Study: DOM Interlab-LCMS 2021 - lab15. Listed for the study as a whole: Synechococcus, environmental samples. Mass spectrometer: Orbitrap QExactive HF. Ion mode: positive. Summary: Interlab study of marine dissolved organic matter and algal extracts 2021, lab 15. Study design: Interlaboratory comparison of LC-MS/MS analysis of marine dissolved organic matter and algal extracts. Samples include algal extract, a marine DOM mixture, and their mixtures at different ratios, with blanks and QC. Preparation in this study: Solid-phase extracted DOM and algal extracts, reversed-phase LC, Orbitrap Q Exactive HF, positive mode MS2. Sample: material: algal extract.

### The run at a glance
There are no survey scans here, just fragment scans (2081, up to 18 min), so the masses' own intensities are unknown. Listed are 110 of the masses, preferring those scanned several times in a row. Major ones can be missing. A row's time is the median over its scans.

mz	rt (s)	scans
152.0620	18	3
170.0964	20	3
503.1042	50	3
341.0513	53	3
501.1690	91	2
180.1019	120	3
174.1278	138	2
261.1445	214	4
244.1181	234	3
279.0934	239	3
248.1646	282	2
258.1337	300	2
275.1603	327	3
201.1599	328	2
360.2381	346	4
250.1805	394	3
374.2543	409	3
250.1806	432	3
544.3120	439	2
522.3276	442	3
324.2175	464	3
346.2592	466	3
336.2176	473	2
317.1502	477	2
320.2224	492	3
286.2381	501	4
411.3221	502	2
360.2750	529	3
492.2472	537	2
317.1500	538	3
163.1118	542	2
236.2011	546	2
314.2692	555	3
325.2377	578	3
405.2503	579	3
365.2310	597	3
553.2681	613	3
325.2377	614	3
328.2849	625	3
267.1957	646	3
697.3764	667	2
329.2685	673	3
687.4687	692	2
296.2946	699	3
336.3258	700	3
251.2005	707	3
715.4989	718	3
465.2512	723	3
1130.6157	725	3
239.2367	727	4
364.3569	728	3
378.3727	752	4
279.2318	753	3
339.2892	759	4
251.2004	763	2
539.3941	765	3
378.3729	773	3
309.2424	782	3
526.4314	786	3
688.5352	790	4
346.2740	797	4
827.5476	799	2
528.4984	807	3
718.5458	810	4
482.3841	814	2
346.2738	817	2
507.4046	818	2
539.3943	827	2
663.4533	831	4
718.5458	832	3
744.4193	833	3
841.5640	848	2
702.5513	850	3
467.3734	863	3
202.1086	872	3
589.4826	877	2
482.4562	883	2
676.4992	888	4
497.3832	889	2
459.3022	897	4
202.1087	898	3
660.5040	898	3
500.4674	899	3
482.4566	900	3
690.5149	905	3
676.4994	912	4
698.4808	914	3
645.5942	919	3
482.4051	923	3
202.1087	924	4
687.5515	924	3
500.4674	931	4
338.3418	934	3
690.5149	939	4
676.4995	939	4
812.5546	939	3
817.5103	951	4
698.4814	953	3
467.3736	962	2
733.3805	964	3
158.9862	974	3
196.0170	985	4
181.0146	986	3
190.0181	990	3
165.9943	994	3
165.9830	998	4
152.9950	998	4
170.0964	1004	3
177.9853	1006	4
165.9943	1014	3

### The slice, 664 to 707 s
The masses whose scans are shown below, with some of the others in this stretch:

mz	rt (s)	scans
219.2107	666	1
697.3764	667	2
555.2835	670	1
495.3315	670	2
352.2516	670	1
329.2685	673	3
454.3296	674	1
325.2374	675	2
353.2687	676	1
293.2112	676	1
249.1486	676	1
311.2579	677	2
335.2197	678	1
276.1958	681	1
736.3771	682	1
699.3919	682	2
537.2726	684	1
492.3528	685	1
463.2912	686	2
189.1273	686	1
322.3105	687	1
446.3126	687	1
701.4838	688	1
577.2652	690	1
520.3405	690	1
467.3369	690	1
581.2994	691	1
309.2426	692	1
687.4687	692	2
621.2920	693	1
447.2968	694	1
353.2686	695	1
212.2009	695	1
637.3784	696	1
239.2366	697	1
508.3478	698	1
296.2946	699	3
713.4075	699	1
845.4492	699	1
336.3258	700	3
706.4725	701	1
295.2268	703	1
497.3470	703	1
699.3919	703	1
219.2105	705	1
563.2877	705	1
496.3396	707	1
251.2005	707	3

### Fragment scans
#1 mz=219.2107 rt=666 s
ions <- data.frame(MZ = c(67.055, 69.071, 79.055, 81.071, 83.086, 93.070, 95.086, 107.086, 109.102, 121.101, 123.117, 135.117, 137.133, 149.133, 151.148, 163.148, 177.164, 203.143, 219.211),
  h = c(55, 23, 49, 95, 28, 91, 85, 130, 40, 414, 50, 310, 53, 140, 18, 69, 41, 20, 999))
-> The ion is C16H27+. Possibly formed in the source. Confidence 1.00.
Annotated peaks: 67.055 C5H7+; 69.071 C5H9+; 79.055 C6H7+; 81.071 C6H9+; 83.086 C6H11+; 93.070 C7H9+; 95.086 C7H11+; 107.086 C8H11+; 109.102 C8H13+; 121.101 C9H13+ (C7H14 lost); 123.117 C9H15+ (C7H12 lost); 135.117 C10H15+ (C6H12 lost); 137.133 C10H17+ (C6H10 lost); 149.133 C11H17+ (C5H10 lost); 151.148 C11H19+ (C5H8 lost); 163.148 C12H19+ (C4H8 lost); 177.164 C13H21+ (C3H6 lost); 219.211 C16H27+ (precursor)

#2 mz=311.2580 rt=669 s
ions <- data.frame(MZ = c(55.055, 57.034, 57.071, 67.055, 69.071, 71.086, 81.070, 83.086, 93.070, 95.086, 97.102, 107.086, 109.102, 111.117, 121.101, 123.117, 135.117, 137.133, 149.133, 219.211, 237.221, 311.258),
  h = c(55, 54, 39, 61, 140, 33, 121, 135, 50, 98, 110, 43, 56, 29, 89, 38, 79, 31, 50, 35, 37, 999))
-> The ion is C19H35O3+. Confidence 1.00.
Annotated peaks: 55.055 C4H7+; 57.034 C3H5O+; 57.071 C4H9+; 67.055 C5H7+; 69.071 C5H9+; 71.086 C5H11+; 81.070 C6H9+; 83.086 C6H11+; 93.070 C7H9+; 95.086 C7H11+; 97.102 C7H13+; 107.086 C8H11+; 109.102 C8H13+; 111.117 C8H15+; 121.101 C9H13+; 123.117 C9H15+; 135.117 C10H15+; 137.133 C10H17+; 149.133 C11H17+; 219.211 C16H27+ (C3H8O3 lost); 237.221 C16H29O+ (C3H6O2 lost); 311.258 C19H35O3+ (precursor)

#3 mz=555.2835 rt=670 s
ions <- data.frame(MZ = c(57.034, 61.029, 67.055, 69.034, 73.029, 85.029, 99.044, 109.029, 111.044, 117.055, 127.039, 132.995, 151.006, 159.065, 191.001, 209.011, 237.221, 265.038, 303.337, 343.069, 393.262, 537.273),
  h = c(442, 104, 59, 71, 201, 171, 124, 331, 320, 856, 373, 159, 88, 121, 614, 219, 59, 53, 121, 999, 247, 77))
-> Ranked ion formulas (unconfirmed): C25H47O11S+, score 0.54. If right, neutral C25H46O11S, [M+H]+. Assuming C25H47O11S+: fragments: 537.273 C25H45O10S+, 343.069 C11H19O10S+, 265.038 C9H13O7S+, 237.221 C16H29O+, 209.011 C6H9O6S+, 191.001 C6H7O5S+, 159.065 C7H11O4+, 151.006 C4H7O4S+, 132.995 C4H5O3S+, 127.039 C6H7O3+, 117.055 C5H9O3+, 111.044 C6H7O2+, 109.029 C6H5O2+, 99.044 C5H7O2+, 85.029 C4H5O2+, 73.029 C3H5O2+, 69.034 C4H5O+, 67.055 C5H7+, 61.029 C2H5O2+, 57.034 C3H5O+.

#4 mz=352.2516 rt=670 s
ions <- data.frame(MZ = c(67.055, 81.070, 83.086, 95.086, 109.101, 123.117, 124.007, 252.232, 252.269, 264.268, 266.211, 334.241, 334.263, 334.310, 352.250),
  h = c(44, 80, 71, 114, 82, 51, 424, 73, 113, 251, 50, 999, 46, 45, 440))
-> Likely formula C17H37NO4S ([M+H]+, ion C17H38NO4S+). Confidence 0.95. Likely class: Organic sulfonic acids and derivatives.
Annotated peaks: 67.055 C5H7+; 81.070 C6H9+; 83.086 C6H11+; 95.086 C7H11+; 109.101 C8H13+; 123.117 C9H15+; 124.007 C2H6NO3S+; 252.269 C17H34N+; 334.241 C17H36NO3S+ (H2O lost); 352.250 C17H38NO4S+ (precursor)

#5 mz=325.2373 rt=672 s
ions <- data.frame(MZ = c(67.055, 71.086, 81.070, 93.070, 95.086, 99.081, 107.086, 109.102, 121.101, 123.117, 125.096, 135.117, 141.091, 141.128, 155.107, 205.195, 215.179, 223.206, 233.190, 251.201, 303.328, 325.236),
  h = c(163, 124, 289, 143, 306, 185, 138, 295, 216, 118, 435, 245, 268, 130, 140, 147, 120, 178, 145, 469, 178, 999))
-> The ion is C19H33O4+. Confidence 0.99.
Annotated peaks: 67.055 C5H7+; 71.086 C5H11+; 81.070 C6H9+; 93.070 C7H9+; 95.086 C7H11+; 99.081 C6H11O+; 107.086 C8H11+; 109.102 C8H13+; 121.101 C9H13+; 123.117 C9H15+; 125.096 C8H13O+; 135.117 C10H15+; 141.091 C8H13O2+; 141.128 C9H17O+; 155.107 C9H15O2+; 205.195 C15H25+; 215.179 C16H23+; 223.206 C15H27O+; 233.190 C16H25O+ (C3H8O3 lost); 251.201 C16H27O2+ (C3H6O2 lost); 325.236 C19H33O4+ (precursor)

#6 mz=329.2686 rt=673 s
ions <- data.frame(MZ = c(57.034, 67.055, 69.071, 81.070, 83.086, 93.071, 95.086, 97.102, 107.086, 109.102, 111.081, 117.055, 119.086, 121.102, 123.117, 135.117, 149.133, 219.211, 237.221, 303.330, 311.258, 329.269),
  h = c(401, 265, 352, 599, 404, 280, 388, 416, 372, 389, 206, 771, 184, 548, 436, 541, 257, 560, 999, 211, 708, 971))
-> [M+H]+ of MG 16:1, C19H36O4. Confidence 0.91.
Annotated peaks: 57.034 C3H5O+; 67.055 C5H7+; 69.071 C5H9+; 81.070 C6H9+; 83.086 C6H11+; 93.071 C7H9+; 95.086 C7H11+; 97.102 C7H13+; 107.086 C8H11+; 109.102 C8H13+; 111.081 C7H11O+; 117.055 C5H9O3+; 119.086 C9H11+; 121.102 C9H13+; 123.117 C9H15+; 135.117 C10H15+; 149.133 C11H17+; 219.211 C16H27+; 237.221 C16H29O+ (C3H8O3 lost); 311.258 C19H35O3+ (H2O lost); 329.269 C19H37O4+ (precursor)

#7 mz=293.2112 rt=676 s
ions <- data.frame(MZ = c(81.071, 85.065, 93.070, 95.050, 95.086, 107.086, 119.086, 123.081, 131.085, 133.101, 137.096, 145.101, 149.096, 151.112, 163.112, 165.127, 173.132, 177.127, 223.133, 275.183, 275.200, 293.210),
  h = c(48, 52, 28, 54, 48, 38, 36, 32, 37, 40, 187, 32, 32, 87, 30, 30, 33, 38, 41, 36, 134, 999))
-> The ion is C18H29O3+. Confidence 1.00.
Annotated peaks: 81.071 C6H9+; 85.065 C5H9O+; 93.070 C7H9+; 95.050 C6H7O+; 95.086 C7H11+; 107.086 C8H11+; 119.086 C9H11+; 123.081 C8H11O+; 131.085 C10H11+; 133.101 C10H13+; 137.096 C9H13O+; 145.101 C11H13+; 149.096 C10H13O+; 151.112 C10H15O+; 163.112 C11H15O+; 165.127 C11H17O+; 173.132 C13H17+; 177.127 C12H17O+; 223.133 C13H19O3+ (C5H10 lost); 275.200 C18H27O2+ (H2O lost); 293.210 C18H29O3+ (precursor)

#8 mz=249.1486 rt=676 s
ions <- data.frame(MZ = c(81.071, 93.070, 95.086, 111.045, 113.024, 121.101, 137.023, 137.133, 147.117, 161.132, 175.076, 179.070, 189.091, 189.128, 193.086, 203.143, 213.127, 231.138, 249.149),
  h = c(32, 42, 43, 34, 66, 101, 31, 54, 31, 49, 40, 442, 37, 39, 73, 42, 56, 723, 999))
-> The ion is C15H21O3+. Confidence 1.00.
Annotated peaks: 81.071 C6H9+; 93.070 C7H9+; 95.086 C7H11+; 111.045 C6H7O2+; 113.024 C5H5O3+; 121.101 C9H13+; 137.023 C7H5O3+; 137.133 C10H17+; 147.117 C11H15+; 161.132 C12H17+ (C3H4O3 lost); 175.076 C11H11O2+ (C4H10O lost); 179.070 C10H11O3+ (C5H10 lost); 189.091 C12H13O2+ (C3H8O lost); 189.128 C13H17O+ (C2H4O2 lost); 193.086 C11H13O3+ (C4H8 lost); 203.143 C14H19O+ (CH2O2 lost); 213.127 C15H17O+ (2 H2O lost); 231.138 C15H19O2+ (H2O lost); 249.149 C15H21O3+ (precursor)

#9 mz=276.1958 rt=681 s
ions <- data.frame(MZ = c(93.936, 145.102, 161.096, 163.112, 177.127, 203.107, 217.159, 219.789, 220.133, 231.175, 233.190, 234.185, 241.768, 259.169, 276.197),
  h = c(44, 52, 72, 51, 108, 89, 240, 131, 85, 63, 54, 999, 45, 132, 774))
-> The ion is C17H26NO2+. Confidence 0.99.
Annotated peaks: 145.102 C11H13+; 161.096 C11H13O+; 163.112 C11H15O+; 177.127 C12H17O+ (C5H9NO lost); 203.107 C13H15O2+ (C4H11N lost); 217.159 C15H21O+ (C2H5NO lost); 220.133 C13H18NO2+ (C4H8 lost); 231.175 C16H23O+ (CH3NO lost); 233.190 C16H25O+ (HNCO lost); 234.185 C15H24NO+ (C2H2O lost); 259.169 C17H23O2+ (NH3 lost); 276.197 C17H26NO2+ (precursor)

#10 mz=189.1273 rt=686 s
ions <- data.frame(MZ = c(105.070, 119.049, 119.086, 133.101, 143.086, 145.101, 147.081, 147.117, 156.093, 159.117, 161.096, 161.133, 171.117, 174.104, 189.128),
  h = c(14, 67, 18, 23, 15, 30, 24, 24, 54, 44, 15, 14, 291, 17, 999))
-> The ion is C13H17O+. Confidence 1.00.
Annotated peaks: 105.070 C8H9+ (C5H8O lost); 119.049 C8H7O+ (C5H10 lost); 119.086 C9H11+ (C4H6O lost); 133.101 C10H13+ (C3H4O lost); 143.086 C11H11+ (C2H6O lost); 145.101 C11H13+ (C2H4O lost); 147.081 C10H11O+ (C3H6 lost); 147.117 C11H15+ (C2H2O lost); 156.093 C12H12+•; 159.117 C12H15+ (CH2O lost); 161.096 C11H13O+ (C2H4 lost); 161.133 C12H17+ (CO lost); 171.117 C13H15+ (H2O lost); 189.128 C13H17O+ (precursor)

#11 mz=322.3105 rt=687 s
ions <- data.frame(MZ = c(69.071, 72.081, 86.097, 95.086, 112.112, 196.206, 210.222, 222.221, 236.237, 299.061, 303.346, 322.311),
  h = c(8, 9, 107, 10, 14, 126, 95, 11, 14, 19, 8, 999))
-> Best ion formula, uncertain: C21H40NO+. Confidence 0.82.
Annotated peaks: 69.071 C5H9+; 72.081 C4H10N+; 86.097 C5H12N+; 95.086 C7H11+; 112.112 C7H14N+; 196.206 C13H26N+; 210.222 C14H28N+; 222.221 C15H28N+; 236.237 C16H30N+ (C5H10O lost); 322.311 C21H40NO+ (precursor)

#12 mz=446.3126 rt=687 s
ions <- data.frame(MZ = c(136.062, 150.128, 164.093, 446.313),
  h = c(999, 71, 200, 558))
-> Best ion formula, uncertain: C24H40N5O3+. Confidence 0.52.
Annotated peaks: 136.062 C5H6N5+; 150.128 C10H16N+; 164.093 C7H10N5+; 446.313 C24H40N5O3+ (precursor)
Possible structures for C24H39N5O3 [M+H]+ (probability): COC(=O)CCCCCCCCCCCCCCCCC(=O)Nc1ncnc2nc[nH]c12 (in silico), p=0.11; other, p=0.89

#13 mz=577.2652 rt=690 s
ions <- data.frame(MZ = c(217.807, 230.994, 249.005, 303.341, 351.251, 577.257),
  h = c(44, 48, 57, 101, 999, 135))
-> Likely formula C25H46O11S ([M+Na]+, ion C25H46NaO11S+). Confidence 0.94. Likely class: Glycerolipids.
Annotated peaks: 249.005 C6H10NaO7S+; 351.251 C19H36NaO4+

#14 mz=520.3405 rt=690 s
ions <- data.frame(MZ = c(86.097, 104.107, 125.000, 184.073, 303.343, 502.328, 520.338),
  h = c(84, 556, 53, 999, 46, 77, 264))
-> Level 3: LPC 18:2 | C26H50NO7P | [M+H]+.
Annotated peaks: 86.097 C5H12N+; 104.107 C5H14NO+; 125.000 C2H6O4P+; 184.073 C5H15NO4P+; 520.338 C26H51NO7P+ (precursor)

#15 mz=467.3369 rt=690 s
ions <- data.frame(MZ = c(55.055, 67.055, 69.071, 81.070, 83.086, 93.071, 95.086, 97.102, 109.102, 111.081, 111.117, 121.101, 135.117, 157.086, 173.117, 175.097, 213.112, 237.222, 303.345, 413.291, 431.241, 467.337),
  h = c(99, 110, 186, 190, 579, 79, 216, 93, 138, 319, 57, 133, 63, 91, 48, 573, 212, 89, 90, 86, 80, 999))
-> Best ion formula, uncertain: C27H47O6+. Confidence 0.65.
Annotated peaks: 55.055 C4H7+; 67.055 C5H7+; 69.071 C5H9+; 81.070 C6H9+; 83.086 C6H11+; 93.071 C7H9+; 95.086 C7H11+; 97.102 C7H13+; 109.102 C8H13+; 111.081 C7H11O+; 111.117 C8H15+; 121.101 C9H13+; 135.117 C10H15+; 157.086 C8H13O3+; 173.117 C9H17O3+; 175.097 C8H15O4+; 213.112 C11H17O4+; 237.222 C16H29O+; 413.291 C23H41O6+ (C4H6 lost); 467.337 C27H47O6+ (precursor)

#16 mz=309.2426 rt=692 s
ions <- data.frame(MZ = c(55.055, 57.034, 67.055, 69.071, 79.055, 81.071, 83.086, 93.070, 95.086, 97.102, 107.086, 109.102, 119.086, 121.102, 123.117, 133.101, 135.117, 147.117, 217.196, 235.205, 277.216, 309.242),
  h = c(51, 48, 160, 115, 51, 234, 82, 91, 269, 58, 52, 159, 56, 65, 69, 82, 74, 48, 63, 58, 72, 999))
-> The ion is C19H33O3+. Confidence 1.00.
Annotated peaks: 55.055 C4H7+; 57.034 C3H5O+; 67.055 C5H7+; 69.071 C5H9+; 79.055 C6H7+; 81.071 C6H9+; 83.086 C6H11+; 93.070 C7H9+; 95.086 C7H11+; 97.102 C7H13+; 107.086 C8H11+; 109.102 C8H13+; 119.086 C9H11+; 121.102 C9H13+; 123.117 C9H15+; 133.101 C10H13+; 135.117 C10H15+; 147.117 C11H15+; 217.196 C16H25+ (C3H8O3 lost); 235.205 C16H27O+ (C3H6O2 lost); 277.216 C18H29O2+ (CH4O lost); 309.242 C19H33O3+ (precursor)

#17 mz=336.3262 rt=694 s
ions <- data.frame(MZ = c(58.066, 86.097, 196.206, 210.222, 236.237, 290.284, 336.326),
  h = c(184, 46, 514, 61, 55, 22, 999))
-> The ion is C22H42NO+. Confidence 0.94.
Annotated peaks: 58.066 C3H8N+; 86.097 C5H12N+; 196.206 C13H26N+; 210.222 C14H28N+; 236.237 C16H30N+; 290.284 C20H36N+ (C2H6O lost); 336.326 C22H42NO+ (precursor)

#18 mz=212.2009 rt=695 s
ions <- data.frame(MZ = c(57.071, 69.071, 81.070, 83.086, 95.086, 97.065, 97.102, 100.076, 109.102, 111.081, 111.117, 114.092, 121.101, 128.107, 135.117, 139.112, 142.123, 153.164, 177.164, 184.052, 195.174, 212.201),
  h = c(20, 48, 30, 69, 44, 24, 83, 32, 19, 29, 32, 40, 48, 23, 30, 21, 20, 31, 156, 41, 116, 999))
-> The ion is C13H26NO+. Confidence 1.00.
Annotated peaks: 57.071 C4H9+; 69.071 C5H9+; 81.070 C6H9+; 83.086 C6H11+; 95.086 C7H11+; 97.065 C6H9O+; 97.102 C7H13+; 100.076 C5H10NO+; 109.102 C8H13+; 111.081 C7H11O+; 111.117 C8H15+; 114.092 C6H12NO+ (C7H14 lost); 128.107 C7H14NO+ (C6H12 lost); 135.117 C10H15+; 139.112 C9H15O+ (C4H11N lost); 142.123 C8H16NO+ (C5H10 lost); 153.164 C11H21+ (C2H5NO lost); 177.164 C13H21+ (H2O + NH3 lost); 195.174 C13H23O+ (NH3 lost); 212.201 C13H26NO+ (precursor)

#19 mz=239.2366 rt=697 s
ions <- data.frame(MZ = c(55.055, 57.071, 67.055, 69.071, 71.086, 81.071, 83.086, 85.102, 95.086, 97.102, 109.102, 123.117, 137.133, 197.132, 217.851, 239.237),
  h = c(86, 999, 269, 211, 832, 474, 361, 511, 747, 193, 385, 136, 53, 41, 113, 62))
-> The ion is C16H31O+. Confidence 1.00.
Annotated peaks: 55.055 C4H7+; 57.071 C4H9+; 67.055 C5H7+; 69.071 C5H9+; 71.086 C5H11+; 81.071 C6H9+; 83.086 C6H11+; 85.102 C6H13+; 95.086 C7H11+; 97.102 C7H13+; 109.102 C8H13+; 123.117 C9H15+; 137.133 C10H17+; 239.237 C16H31O+ (precursor)

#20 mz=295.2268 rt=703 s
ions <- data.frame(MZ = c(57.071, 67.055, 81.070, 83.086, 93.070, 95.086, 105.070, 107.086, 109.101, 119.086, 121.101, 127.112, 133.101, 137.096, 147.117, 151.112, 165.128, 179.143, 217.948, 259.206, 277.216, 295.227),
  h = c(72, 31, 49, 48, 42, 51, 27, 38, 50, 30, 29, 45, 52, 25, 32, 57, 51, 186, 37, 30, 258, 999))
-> Likely formula C18H30O3 ([M+H]+, ion C18H31O3+). Confidence 0.89.
Annotated peaks: 57.071 C4H9+; 67.055 C5H7+; 81.070 C6H9+; 83.086 C6H11+; 93.070 C7H9+; 95.086 C7H11+; 105.070 C8H9+; 107.086 C8H11+; 109.101 C8H13+; 119.086 C9H11+; 121.101 C9H13+; 127.112 C8H15O+; 133.101 C10H13+; 137.096 C9H13O+; 147.117 C11H15+; 151.112 C10H15O+; 165.128 C11H17O+; 179.143 C12H19O+; 259.206 C18H27O+ (2 H2O lost); 277.216 C18H29O2+ (H2O lost); 295.227 C18H31O3+ (precursor)

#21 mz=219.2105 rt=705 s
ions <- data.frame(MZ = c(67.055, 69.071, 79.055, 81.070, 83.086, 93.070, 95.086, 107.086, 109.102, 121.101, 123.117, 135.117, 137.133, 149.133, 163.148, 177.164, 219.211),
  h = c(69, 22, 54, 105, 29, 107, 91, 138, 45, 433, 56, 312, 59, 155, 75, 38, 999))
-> The ion is C16H27+. Confidence 1.00.
Annotated peaks: 67.055 C5H7+; 69.071 C5H9+; 79.055 C6H7+; 81.070 C6H9+; 83.086 C6H11+; 93.070 C7H9+; 95.086 C7H11+; 107.086 C8H11+; 109.102 C8H13+; 121.101 C9H13+ (C7H14 lost); 123.117 C9H15+ (C7H12 lost); 135.117 C10H15+ (C6H12 lost); 137.133 C10H17+ (C6H10 lost); 149.133 C11H17+ (C5H10 lost); 163.148 C12H19+ (C4H8 lost); 177.164 C13H21+ (C3H6 lost); 219.211 C16H27+ (precursor)

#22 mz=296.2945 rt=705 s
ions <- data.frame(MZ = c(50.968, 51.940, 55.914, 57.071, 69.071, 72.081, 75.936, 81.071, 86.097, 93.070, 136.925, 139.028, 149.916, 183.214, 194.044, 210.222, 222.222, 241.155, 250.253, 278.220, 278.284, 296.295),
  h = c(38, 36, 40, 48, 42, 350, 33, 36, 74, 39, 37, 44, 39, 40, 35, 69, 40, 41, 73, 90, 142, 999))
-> The ion is C19H38NO+. Confidence 0.92.
Annotated peaks: 57.071 C4H9+; 69.071 C5H9+; 72.081 C4H10N+; 81.071 C6H9+; 86.097 C5H12N+; 93.070 C7H9+; 210.222 C14H28N+ (C5H10O lost); 222.222 C15H28N+ (C4H10O lost); 250.253 C17H32N+ (C2H6O lost); 278.284 C19H36N+ (H2O lost); 296.295 C19H38NO+ (precursor)

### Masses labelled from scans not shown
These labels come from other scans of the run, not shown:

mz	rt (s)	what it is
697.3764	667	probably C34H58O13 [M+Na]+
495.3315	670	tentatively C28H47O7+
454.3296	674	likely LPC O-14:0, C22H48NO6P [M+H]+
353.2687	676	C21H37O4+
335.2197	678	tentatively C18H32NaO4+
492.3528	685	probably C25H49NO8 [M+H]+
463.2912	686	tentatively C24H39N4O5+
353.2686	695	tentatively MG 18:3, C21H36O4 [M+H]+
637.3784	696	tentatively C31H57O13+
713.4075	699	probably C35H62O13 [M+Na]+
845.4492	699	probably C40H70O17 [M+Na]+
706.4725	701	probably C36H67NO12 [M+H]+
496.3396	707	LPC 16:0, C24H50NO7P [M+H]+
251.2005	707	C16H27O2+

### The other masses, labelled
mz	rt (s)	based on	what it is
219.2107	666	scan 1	C16H27+
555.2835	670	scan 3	unknown
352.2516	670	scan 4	probably C17H37NO4S [M+H]+
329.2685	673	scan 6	MG 16:1, C19H36O4 [M+H]+
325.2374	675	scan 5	C19H33O4+
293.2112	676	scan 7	C18H29O3+
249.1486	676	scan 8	C15H21O3+
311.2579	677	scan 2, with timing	probably [M+H-H2O]+ of the molecule that gives 329.2685 (MG 16:1)
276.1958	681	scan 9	C17H26NO2+
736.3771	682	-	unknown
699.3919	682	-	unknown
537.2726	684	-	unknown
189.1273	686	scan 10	C13H17O+
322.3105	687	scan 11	tentatively C21H40NO+
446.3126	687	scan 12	tentatively C24H40N5O3+
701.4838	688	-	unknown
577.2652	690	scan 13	probably C25H46O11S [M+Na]+
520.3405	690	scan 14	LPC 18:2, C26H50NO7P [M+H]+
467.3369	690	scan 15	tentatively C27H47O6+
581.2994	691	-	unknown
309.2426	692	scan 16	C19H33O3+
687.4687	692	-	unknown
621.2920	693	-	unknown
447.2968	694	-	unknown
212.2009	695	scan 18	C13H26NO+
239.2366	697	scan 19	C16H31O+
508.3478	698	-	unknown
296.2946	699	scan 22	C19H38NO+
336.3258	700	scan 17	C22H42NO+
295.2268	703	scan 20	probably C18H30O3 [M+H]+
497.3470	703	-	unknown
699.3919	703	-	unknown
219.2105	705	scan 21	C16H27+
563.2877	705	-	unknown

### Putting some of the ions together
- At 673 s, 2 masses probably come from one molecule, MG 16:1 (C19H36O4): 329.2685 [M+H]+ and 311.2579 [M+H-H2O]+.